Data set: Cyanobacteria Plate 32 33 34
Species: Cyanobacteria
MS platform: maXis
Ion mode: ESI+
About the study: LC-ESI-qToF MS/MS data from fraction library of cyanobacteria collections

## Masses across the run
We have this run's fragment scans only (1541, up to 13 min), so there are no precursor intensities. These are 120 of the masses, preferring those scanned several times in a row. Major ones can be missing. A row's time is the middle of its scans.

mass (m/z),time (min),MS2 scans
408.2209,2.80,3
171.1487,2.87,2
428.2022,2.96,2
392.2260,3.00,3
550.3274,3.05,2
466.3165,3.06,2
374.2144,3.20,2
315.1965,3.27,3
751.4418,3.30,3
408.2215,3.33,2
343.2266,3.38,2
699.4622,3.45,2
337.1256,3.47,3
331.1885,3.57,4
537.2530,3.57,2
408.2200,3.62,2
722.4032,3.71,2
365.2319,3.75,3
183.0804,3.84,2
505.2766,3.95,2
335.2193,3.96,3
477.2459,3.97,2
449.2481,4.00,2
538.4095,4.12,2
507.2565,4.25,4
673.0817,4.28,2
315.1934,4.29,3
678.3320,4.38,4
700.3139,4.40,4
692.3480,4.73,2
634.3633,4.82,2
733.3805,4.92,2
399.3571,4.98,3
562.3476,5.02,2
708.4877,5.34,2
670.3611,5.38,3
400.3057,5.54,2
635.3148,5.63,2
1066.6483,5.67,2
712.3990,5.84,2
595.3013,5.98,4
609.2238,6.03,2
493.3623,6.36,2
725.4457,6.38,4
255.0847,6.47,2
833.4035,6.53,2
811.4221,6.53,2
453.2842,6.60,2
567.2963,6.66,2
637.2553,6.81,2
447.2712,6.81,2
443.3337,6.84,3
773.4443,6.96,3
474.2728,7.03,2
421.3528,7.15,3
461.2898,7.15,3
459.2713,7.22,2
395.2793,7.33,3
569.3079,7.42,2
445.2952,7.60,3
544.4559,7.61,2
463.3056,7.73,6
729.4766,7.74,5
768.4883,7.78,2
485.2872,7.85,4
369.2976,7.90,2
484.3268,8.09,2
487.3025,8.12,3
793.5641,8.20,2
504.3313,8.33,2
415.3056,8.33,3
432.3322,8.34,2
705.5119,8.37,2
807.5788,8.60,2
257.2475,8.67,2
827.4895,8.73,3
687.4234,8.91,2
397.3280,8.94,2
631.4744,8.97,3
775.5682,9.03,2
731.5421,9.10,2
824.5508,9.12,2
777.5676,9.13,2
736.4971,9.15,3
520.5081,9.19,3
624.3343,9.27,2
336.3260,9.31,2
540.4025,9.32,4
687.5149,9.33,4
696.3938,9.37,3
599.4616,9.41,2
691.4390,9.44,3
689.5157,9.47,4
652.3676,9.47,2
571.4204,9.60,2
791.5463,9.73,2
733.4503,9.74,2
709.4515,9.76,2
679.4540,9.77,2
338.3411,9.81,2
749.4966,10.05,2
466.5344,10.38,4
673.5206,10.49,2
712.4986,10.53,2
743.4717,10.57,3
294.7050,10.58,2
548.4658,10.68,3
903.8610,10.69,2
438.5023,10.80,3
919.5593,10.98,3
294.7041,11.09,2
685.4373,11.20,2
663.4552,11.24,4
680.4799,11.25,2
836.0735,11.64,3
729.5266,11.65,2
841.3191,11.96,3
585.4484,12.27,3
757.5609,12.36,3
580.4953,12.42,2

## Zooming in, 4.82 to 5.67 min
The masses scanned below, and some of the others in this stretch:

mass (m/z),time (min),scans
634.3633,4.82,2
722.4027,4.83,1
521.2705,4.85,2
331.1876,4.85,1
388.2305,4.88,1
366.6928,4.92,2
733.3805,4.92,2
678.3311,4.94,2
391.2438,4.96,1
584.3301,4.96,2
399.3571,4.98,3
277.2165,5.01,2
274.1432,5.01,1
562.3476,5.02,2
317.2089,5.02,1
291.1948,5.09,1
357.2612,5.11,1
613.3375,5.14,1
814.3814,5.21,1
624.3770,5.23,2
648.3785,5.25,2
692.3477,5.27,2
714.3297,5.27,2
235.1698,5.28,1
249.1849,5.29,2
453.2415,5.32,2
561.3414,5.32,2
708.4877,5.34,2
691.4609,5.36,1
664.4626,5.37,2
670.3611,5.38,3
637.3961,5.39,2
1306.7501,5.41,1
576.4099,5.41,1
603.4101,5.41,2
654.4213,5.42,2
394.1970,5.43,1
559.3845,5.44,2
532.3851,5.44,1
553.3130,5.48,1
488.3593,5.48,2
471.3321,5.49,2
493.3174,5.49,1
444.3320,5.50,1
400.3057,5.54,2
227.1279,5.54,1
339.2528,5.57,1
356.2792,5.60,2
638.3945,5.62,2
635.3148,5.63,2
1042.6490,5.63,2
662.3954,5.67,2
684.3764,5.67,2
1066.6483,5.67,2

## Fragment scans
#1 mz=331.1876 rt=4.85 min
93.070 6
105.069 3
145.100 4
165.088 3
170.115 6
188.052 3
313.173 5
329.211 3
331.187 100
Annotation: Best ion formula, uncertain: C18H28NaO4+. This scan alone may not settle the call.

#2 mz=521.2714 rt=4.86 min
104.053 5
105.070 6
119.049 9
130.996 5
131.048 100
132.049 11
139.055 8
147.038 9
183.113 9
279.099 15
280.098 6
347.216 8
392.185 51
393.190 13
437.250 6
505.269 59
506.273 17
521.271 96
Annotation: By mass alone: 139.055 C11H7+, 105.070 C8H9+. No formula scored well. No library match.

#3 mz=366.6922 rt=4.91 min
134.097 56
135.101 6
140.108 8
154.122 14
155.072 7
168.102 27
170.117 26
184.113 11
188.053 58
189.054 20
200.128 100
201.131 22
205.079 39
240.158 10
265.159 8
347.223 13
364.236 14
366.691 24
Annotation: By mass alone: 134.097 C9H12N+. No formula scored well. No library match.

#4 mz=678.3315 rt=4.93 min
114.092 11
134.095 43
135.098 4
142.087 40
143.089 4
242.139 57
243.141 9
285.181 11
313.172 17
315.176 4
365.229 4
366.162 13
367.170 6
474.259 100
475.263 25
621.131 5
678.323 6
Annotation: Likely formula C36H47N5O6S ([M+H]+, ion C36H48N5O6S+). Estimated probability 0.84.
Assigned peaks:
134.095 = C9H12N+
142.087 = C7H12NO2+
285.181 = C14H25N2O4+
313.172 = C19H25N2S+
365.229 = C25H33S+

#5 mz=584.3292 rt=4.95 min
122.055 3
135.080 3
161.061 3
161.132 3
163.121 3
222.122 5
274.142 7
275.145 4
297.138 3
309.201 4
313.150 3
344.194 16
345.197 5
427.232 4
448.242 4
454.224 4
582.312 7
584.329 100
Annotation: Best ion formula, uncertain: C30H47N3NaO7+. Estimated probability 0.74.
Assigned peaks:
135.080 = C9H11O+
161.132 = C12H17+
163.121 = C8H16N2Na+
584.329 = C30H47N3NaO7+ (precursor)

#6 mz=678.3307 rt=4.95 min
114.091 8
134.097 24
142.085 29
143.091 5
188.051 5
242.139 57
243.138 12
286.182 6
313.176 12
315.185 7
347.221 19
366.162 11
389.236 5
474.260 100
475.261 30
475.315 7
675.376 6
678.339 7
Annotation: Likely formula C36H47N5O6S ([M+H]+, ion C36H48N5O6S+). Estimated probability 0.83.
Assigned peaks:
114.091 = C6H12NO+
134.097 = C9H12N+
142.085 = C7H12NO2+
243.138 = C16H19O2+
286.182 = C15H28NO2S+
313.176 = C15H25N2O5+
678.339 = C36H48N5O6S+ (precursor)

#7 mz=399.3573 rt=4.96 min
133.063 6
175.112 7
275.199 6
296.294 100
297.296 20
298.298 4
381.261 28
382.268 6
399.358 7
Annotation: [M+H]+ of C23H46N2O3; probably pendecamaine, CCCCCCCCCCCCCCCC(=O)NCCC[N+](C)(C)CC(=O)[O-] or a near isomer. Estimated probability 0.77. Likely class: Carboxylic acids and derivatives.
Assigned peaks:
175.112 = C12H15O+
296.294 = C19H38NO+ (loss of C4H9NO2)
399.358 = C23H47N2O3+ (precursor)

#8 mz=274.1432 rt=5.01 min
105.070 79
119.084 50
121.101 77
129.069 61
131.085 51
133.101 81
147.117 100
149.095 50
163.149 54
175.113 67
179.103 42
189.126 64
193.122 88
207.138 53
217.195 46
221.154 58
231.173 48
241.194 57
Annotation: Best ion formula, uncertain: C16H20NO3+. Estimated probability 0.74.
Assigned peaks:
105.070 = C8H9+ (loss of C8H11NO3)
119.084 = C9H11+ (loss of C7H9NO3)
121.101 = C9H13+ (loss of C7H7NO3)
129.069 = C10H9+ (loss of C6H11NO3)
131.085 = C10H11+ (loss of C6H9NO3)
133.101 = C10H13+ (loss of C6H7NO3)
147.117 = C11H15+ (loss of C5H5NO3)
149.095 = C10H13O+ (loss of C6H7NO2)
189.126 = C13H17O+ (loss of C3H3NO2)
193.122 = C12H17O2+ (loss of C4H3NO)
207.138 = C13H19O2+ (loss of C3HNO)

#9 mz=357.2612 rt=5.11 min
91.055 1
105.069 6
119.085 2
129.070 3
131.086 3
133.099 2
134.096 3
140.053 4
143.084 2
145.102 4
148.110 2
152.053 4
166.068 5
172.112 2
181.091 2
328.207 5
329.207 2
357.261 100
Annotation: By mass alone: 145.102 C11H13+, 134.096 C9H12N+, 131.086 C10H11+, 129.070 C10H9+, 119.085 C9H11+, 105.069 C8H9+, 91.055 C7H7+. No formula scored well. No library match.

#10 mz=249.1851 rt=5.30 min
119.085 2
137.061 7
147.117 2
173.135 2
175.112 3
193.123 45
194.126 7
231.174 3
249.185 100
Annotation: Ion formula C16H25O2+; adduct and structure open. Estimated probability 1.00.
Assigned peaks:
119.085 = C9H11+ (loss of C7H14O2)
137.061 = C8H9O2+ (loss of C8H16)
147.117 = C11H15+ (loss of C5H10O2)
175.112 = C12H15O+ (loss of C4H10O)
193.123 = C12H17O2+ (loss of C4H8)
231.174 = C16H23O+ (loss of H2O)
249.185 = C16H25O2+ (precursor)

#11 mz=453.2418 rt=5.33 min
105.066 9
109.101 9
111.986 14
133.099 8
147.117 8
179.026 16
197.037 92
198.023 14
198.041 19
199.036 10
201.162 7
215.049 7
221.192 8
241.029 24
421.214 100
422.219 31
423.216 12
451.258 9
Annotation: Losses from the precursor: CH4O to 421.214. By mass alone: 147.117 C11H15+, 109.101 C8H13+, 105.066 C3H9N2O2+. No formula scored well. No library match.

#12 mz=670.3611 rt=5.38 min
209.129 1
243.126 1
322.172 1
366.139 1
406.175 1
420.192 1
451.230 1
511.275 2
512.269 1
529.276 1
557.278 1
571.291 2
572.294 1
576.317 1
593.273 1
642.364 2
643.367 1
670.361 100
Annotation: Best ion formula, uncertain: C38H48N5O6+. Estimated probability 0.58.
Assigned peaks:
209.129 = C11H17N2O2+
243.126 = C15H17NO2+•
322.172 = C11H24N5O6+
366.139 = C15H20N5O6+
420.192 = C24H26N3O4+
511.275 = C36H35N2O+
571.291 = C33H39N4O5+ (loss of C5H9NO)
572.294 = C37H38N3O3+
576.317 = C32H42N5O5+ (loss of C6H6O)
593.273 = C35H37N4O5+
642.364 = C37H48N5O5+ (loss of CO)
670.361 = C38H48N5O6+ (precursor)

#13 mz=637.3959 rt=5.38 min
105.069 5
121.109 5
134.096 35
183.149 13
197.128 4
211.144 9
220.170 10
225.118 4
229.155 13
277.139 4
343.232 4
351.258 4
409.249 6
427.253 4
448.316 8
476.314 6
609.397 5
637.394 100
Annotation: Best ion formula, uncertain: C36H53N4O6+. This ion alone may not settle the call. Estimated probability 0.87.
Assigned peaks:
134.096 = C9H12N+
183.149 = C10H19N2O+
197.128 = C10H17N2O2+
211.144 = C11H19N2O2+
220.170 = C14H22NO+
225.118 = C6H17N4O5+
229.155 = C11H21N2O3+
277.139 = C11H21N2O6+
343.232 = C16H31N4O4+
351.258 = C15H35N4O5+
409.249 = C25H33N2O3+
427.253 = C20H35N4O6+
448.316 = C25H42N3O4+ (loss of C11H11NO2)
609.397 = C35H53N4O5+ (loss of CO)
637.394 = C36H53N4O6+ (precursor)

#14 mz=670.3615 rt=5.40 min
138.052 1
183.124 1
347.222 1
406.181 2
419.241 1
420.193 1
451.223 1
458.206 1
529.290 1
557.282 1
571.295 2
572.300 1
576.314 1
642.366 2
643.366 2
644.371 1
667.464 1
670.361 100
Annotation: Losses from the precursor: CO to 642.366. No formula scored well. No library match.

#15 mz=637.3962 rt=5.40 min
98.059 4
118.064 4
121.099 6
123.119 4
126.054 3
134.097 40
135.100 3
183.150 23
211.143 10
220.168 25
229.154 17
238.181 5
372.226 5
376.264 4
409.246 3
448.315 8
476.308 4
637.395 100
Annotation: Ion formula C36H53N4O6+; adduct and structure open. This ion alone may not settle the call. Estimated probability 0.92.
Assigned peaks:
126.054 = C6H8NO2+
134.097 = C9H12N+
183.150 = C10H19N2O+
211.143 = C11H19N2O2+
220.168 = C14H22NO+
229.154 = C11H21N2O3+
238.181 = C14H24NO2+
372.226 = C21H30N3O3+
376.264 = C26H34NO+
448.315 = C25H42N3O4+ (loss of C11H11NO2)
476.308 = C33H38N3+
637.395 = C36H53N4O6+ (precursor)

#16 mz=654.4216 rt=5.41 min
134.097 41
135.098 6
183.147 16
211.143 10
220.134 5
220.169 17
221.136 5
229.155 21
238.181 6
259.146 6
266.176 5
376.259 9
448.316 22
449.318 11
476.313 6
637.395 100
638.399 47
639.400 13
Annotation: Likely formula C36H52N4O6 ([M+NH4]+, ion C36H56N5O6+). Estimated probability 0.92. Likely class: Peptidomimetics.
Assigned peaks:
134.097 = C9H12N+
220.134 = C13H18NO2+
220.169 = C14H22NO+
229.155 = C11H21N2O3+
238.181 = C14H24NO2+
266.176 = C15H24NO3+
376.259 = C21H34N3O3+
448.316 = C25H42N3O4+
637.395 = C36H53N4O6+ (loss of NH3)
Structure candidates for C36H52N4O6 [M+NH4]+, most likely first:
C#CCCCC1OC(=O)C(C(C)CC)NC(=O)C2CCCN2C(=O)C(Cc2ccccc2)N(C)C(=O)C(C(C)C)NC(=O)C1(C)C (in silico) 0.11
none of these 0.89

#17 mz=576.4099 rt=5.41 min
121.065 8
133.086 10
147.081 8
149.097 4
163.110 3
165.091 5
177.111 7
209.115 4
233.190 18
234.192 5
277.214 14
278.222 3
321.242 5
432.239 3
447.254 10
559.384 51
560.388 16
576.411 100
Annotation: [M+NH4]+ of C30H54O9, probably Anapoe-X-114, CC(C)(C)CC(C)(C)c1ccc(OCCOCCOCCOCCOCCOCCOCCOCCO)cc1. Estimated probability 0.72. Likely class: Benzene and substituted derivatives.
Assigned peaks:
121.065 = C8H9O+
133.086 = C6H13O3+ (*CCOCCOCCO)
147.081 = C10H11O+
149.097 = C10H13O+
165.091 = C10H13O2+
177.111 = C8H17O4+ (*CCOCCOCCOCCO)
233.190 = C16H25O+ (*CCOc1ccc(C(C)(C)CC(C)(C)C)cc1)
277.214 = C18H29O2+ (*CCOCCOc1ccc(C(C)(C)CC(C)(C)C)cc1)
559.384 = C30H55O9+ (loss of NH3)
576.411 = C30H58NO9+ (precursor)
Structure candidates for C30H54O9 [M+NH4]+, most likely first:
Anapoe-X-114, CC(C)(C)CC(C)(C)c1ccc(OCCOCCOCCOCCOCCOCCOCCOCCO)cc1 0.72
CCCCCCCCc1ccc(OCCOCCOCCOCCOCCOCCOCCOCCO)cc1 0.04
none of these 0.24

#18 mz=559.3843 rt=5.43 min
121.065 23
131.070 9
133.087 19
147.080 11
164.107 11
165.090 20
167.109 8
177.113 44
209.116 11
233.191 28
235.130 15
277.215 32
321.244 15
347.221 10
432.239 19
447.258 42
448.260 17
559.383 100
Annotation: Elutes with scan 17, and together they fit one molecule, C30H54O9, as [M+NH4]+ there and [M+H]+ here. So this ion is probably C30H55O9+.
Assigned peaks:
121.065 = C8H9O+
131.070 = C6H11O3+
133.087 = C6H13O3+
147.080 = C10H11O+
165.090 = C10H13O2+
177.113 = C8H17O4+
209.116 = C12H17O3+
233.191 = C16H25O+
277.215 = C18H29O2+
321.244 = C20H33O3+
447.258 = C22H39O9+ (loss of C8H16)
559.383 = C30H55O9+ (precursor)
Structure candidates for C30H54O9 [M+H]+, most likely first:
Anapoe-X-114, CC(C)(C)CC(C)(C)c1ccc(OCCOCCOCCOCCOCCOCCOCCOCCO)cc1 0.46
none of these 0.54

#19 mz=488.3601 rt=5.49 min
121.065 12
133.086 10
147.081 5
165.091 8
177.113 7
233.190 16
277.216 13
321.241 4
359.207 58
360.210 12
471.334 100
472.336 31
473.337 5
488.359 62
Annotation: [M+NH4]+ of C26H46O7, probably CC(C)(C)CC(C)(C)c1ccc(OCCOCCOCCOCCOCCOCCO)cc1. Estimated probability 0.76.
Assigned peaks:
121.065 = C8H9O+
147.081 = C10H11O+
165.091 = C10H13O2+
233.190 = C16H25O+ (*CCOc1ccc(C(C)(C)CC(C)(C)C)cc1)
359.207 = C18H31O7+ (*c1ccc(OCCOCCOCCOCCOCCOCCO)cc1)
471.334 = C26H47O7+ (loss of NH3)
488.359 = C26H50NO7+ (precursor)
Structure candidates for C26H46O7 [M+NH4]+, most likely first:
CC(C)(C)CC(C)(C)c1ccc(OCCOCCOCCOCCOCCOCCO)cc1 0.76
none of these 0.24

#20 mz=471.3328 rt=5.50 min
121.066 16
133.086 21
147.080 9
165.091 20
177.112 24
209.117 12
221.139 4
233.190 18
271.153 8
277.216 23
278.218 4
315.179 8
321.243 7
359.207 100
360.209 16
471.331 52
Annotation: Elutes with scan 19, and together they fit one molecule, C26H46O7, as [M+NH4]+ there and [M+H]+ here. [M+H]+ of C26H46O7; best candidate, uncertain: CC(C)(C)CC(C)(C)c1ccc(OCCOCCOCCOCCOCCOCCO)cc1. Estimated probability 0.60. Likely class: Benzene and substituted derivatives.
Assigned peaks:
121.066 = C8H9O+
147.080 = C10H11O+
165.091 = C10H13O2+
209.117 = C12H17O3+
233.190 = C16H25O+
271.153 = C14H23O5+
277.216 = C18H29O2+ (loss of C8H18O5)
315.179 = C16H27O6+ (loss of C10H20O)
321.243 = C20H33O3+ (loss of C6H14O4)
359.207 = C18H31O7+ (loss of C8H16)
471.331 = C26H47O7+ (precursor)
Structure candidates for C26H46O7 [M+H]+, most likely first:
CC(C)(C)CC(C)(C)c1ccc(OCCOCCOCCOCCOCCOCCO)cc1 0.60
none of these 0.40

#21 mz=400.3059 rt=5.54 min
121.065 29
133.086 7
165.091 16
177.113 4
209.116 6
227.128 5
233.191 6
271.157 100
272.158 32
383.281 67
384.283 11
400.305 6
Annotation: Ion formula C22H42NO5+; adduct and structure open.

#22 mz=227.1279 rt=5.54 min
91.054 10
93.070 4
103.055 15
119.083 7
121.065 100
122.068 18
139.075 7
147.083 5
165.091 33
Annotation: Ion formula C12H19O4+; adduct and structure open. Estimated probability 0.98.
Assigned peaks:
91.054 = C7H7+ (loss of C5H12O4)
93.070 = C7H9+ (loss of C5H10O4)
103.055 = C8H7+
121.065 = C8H9O+ (loss of C4H10O3)
139.075 = C8H11O2+ (loss of C4H8O2)
165.091 = C10H13O2+ (loss of C2H6O2)

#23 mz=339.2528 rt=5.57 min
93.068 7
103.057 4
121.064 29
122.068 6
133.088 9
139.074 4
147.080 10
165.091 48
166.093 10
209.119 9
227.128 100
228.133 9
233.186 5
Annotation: Ion formula C20H35O4+; adduct and structure open. This ion alone may not settle the call. Estimated probability 0.95.
Assigned peaks:
121.064 = C8H9O+
147.080 = C10H11O+
165.091 = C10H13O2+ (loss of C10H22O2)
227.128 = C12H19O4+ (loss of C8H16)

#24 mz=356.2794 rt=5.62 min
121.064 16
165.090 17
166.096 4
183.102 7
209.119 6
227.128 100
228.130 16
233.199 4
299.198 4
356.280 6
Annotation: [M+NH4]+ of C20H34O4; best candidate, uncertain: CC(C)(C)CC(C)(C)c1ccc(OCCOCCOCCO)cc1. Estimated probability 0.62.
Assigned peaks:
121.064 = C8H9O+
165.090 = C10H13O2+
183.102 = C10H15O3+ (loss of C10H23NO)
227.128 = C12H19O4+ (loss of C8H19N)
356.280 = C20H38NO4+ (precursor)
Structure candidates for C20H34O4 [M+NH4]+, most likely first:
CC(C)(C)CC(C)(C)c1ccc(OCCOCCOCCO)cc1 0.62
CCCCCC(C)(C)c1ccc(OCCOCCOCCO)cc1 0.06
none of these 0.32

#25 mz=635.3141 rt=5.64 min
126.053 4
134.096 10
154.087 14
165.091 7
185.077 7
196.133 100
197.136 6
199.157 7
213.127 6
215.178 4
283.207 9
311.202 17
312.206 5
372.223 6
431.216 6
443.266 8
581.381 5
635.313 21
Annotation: By mass alone: 154.087 C8H12NO2+, 134.096 C9H12N+. No formula scored well. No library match.

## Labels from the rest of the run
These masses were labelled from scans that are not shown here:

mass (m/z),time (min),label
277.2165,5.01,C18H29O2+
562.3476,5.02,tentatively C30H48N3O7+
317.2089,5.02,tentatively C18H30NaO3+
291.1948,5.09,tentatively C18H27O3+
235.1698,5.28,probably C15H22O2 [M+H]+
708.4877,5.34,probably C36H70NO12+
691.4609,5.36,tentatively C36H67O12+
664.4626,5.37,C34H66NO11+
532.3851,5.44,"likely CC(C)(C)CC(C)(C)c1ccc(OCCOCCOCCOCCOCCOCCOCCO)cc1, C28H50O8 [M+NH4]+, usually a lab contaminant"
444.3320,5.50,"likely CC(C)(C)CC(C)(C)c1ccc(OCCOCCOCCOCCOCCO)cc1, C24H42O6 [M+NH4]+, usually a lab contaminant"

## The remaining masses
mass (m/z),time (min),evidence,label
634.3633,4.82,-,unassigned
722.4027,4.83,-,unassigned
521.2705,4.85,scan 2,unassigned
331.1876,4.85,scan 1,tentatively C18H28NaO4+
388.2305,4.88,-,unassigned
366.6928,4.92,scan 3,unassigned
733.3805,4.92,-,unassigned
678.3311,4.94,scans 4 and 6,probably C36H47N5O6S [M+H]+
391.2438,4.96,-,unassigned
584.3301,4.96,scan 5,tentatively C30H47N3NaO7+
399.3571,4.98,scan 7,"likely pendecamaine or an isomer, C23H46N2O3 [M+H]+, usually a lab contaminant"
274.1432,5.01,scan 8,tentatively C16H20NO3+
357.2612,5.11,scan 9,unassigned
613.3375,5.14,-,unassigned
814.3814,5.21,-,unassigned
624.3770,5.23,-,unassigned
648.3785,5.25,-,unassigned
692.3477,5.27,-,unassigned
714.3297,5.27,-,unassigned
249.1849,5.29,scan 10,C16H25O2+
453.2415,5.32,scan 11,unassigned
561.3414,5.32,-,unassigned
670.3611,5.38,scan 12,tentatively C38H48N5O6+
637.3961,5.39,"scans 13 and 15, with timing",probably [M+H]+ of the molecule that gives 654.4213 (C36H52N4O6)
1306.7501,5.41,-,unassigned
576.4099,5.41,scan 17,"likely Anapoe-X-114, C30H54O9 [M+NH4]+, usually a lab contaminant"
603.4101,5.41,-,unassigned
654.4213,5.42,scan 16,probably C36H52N4O6 [M+NH4]+
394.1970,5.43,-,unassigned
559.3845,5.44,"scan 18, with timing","probably [M+H]+ of the molecule that gives 576.4099 (likely Anapoe-X-114), usually a lab contaminant"
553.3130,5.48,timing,"probably [M+K]+ of the molecule that gives 532.3851 (C28H50O8), usually a lab contaminant"
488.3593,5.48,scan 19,"likely CC(C)(C)CC(C)(C)c1ccc(OCCOCCOCCOCCOCCOCCO)cc1, C26H46O7 [M+NH4]+, usually a lab contaminant"
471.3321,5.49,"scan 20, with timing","probably [M+H]+ of the molecule that gives 488.3593 (C26H46O7), usually a lab contaminant"
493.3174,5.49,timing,"probably [M+Na]+ of the molecule that gives 488.3593 (C26H46O7), usually a lab contaminant"
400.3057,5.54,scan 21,"probably C22H42NO5+, in a PEG-type series, so probably a contaminant"
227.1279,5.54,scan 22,C12H19O4+
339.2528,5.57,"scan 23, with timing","probably [M+H]+ of the molecule that gives 356.2792 (tentatively CC(C)(C)CC(C)(C)c1ccc(OCCOCCOCCO)cc1), usually a lab contaminant"
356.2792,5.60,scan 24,"tentatively CC(C)(C)CC(C)(C)c1ccc(OCCOCCOCCO)cc1, C20H34O4 [M+NH4]+, usually a lab contaminant"
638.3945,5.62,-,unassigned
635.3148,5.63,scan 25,unassigned
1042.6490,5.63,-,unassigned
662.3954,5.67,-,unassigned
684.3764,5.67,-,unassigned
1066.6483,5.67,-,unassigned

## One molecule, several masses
- At 5.41 min, 2 masses probably come from one molecule, likely Anapoe-X-114 (C30H54O9), usually a lab contaminant: 576.4099 [M+NH4]+ and 559.3845 [M+H]+.
- At 5.42 min, 2 masses probably come from one molecule, C36H52N4O6: 654.4213 [M+NH4]+ and 637.3961 [M+H]+.
- At 5.44 min, 2 masses probably come from one molecule, likely CC(C)(C)CC(C)(C)c1ccc(OCCOCCOCCOCCOCCOCCOCCO)cc1 (C28H50O8), usually a lab contaminant: 532.3851 [M+NH4]+ and 553.3130 [M+K]+.
- At 5.48 min, 3 masses probably come from one molecule, likely CC(C)(C)CC(C)(C)c1ccc(OCCOCCOCCOCCOCCOCCO)cc1 (C26H46O7), usually a lab contaminant: 488.3593 [M+NH4]+, 471.3321 [M+H]+ and 493.3174 [M+Na]+.
- At 5.60 min, 2 masses probably come from one molecule, tentatively CC(C)(C)CC(C)(C)c1ccc(OCCOCCOCCO)cc1 (C20H34O4), usually a lab contaminant: 356.2792 [M+NH4]+ and 339.2528 [M+H]+.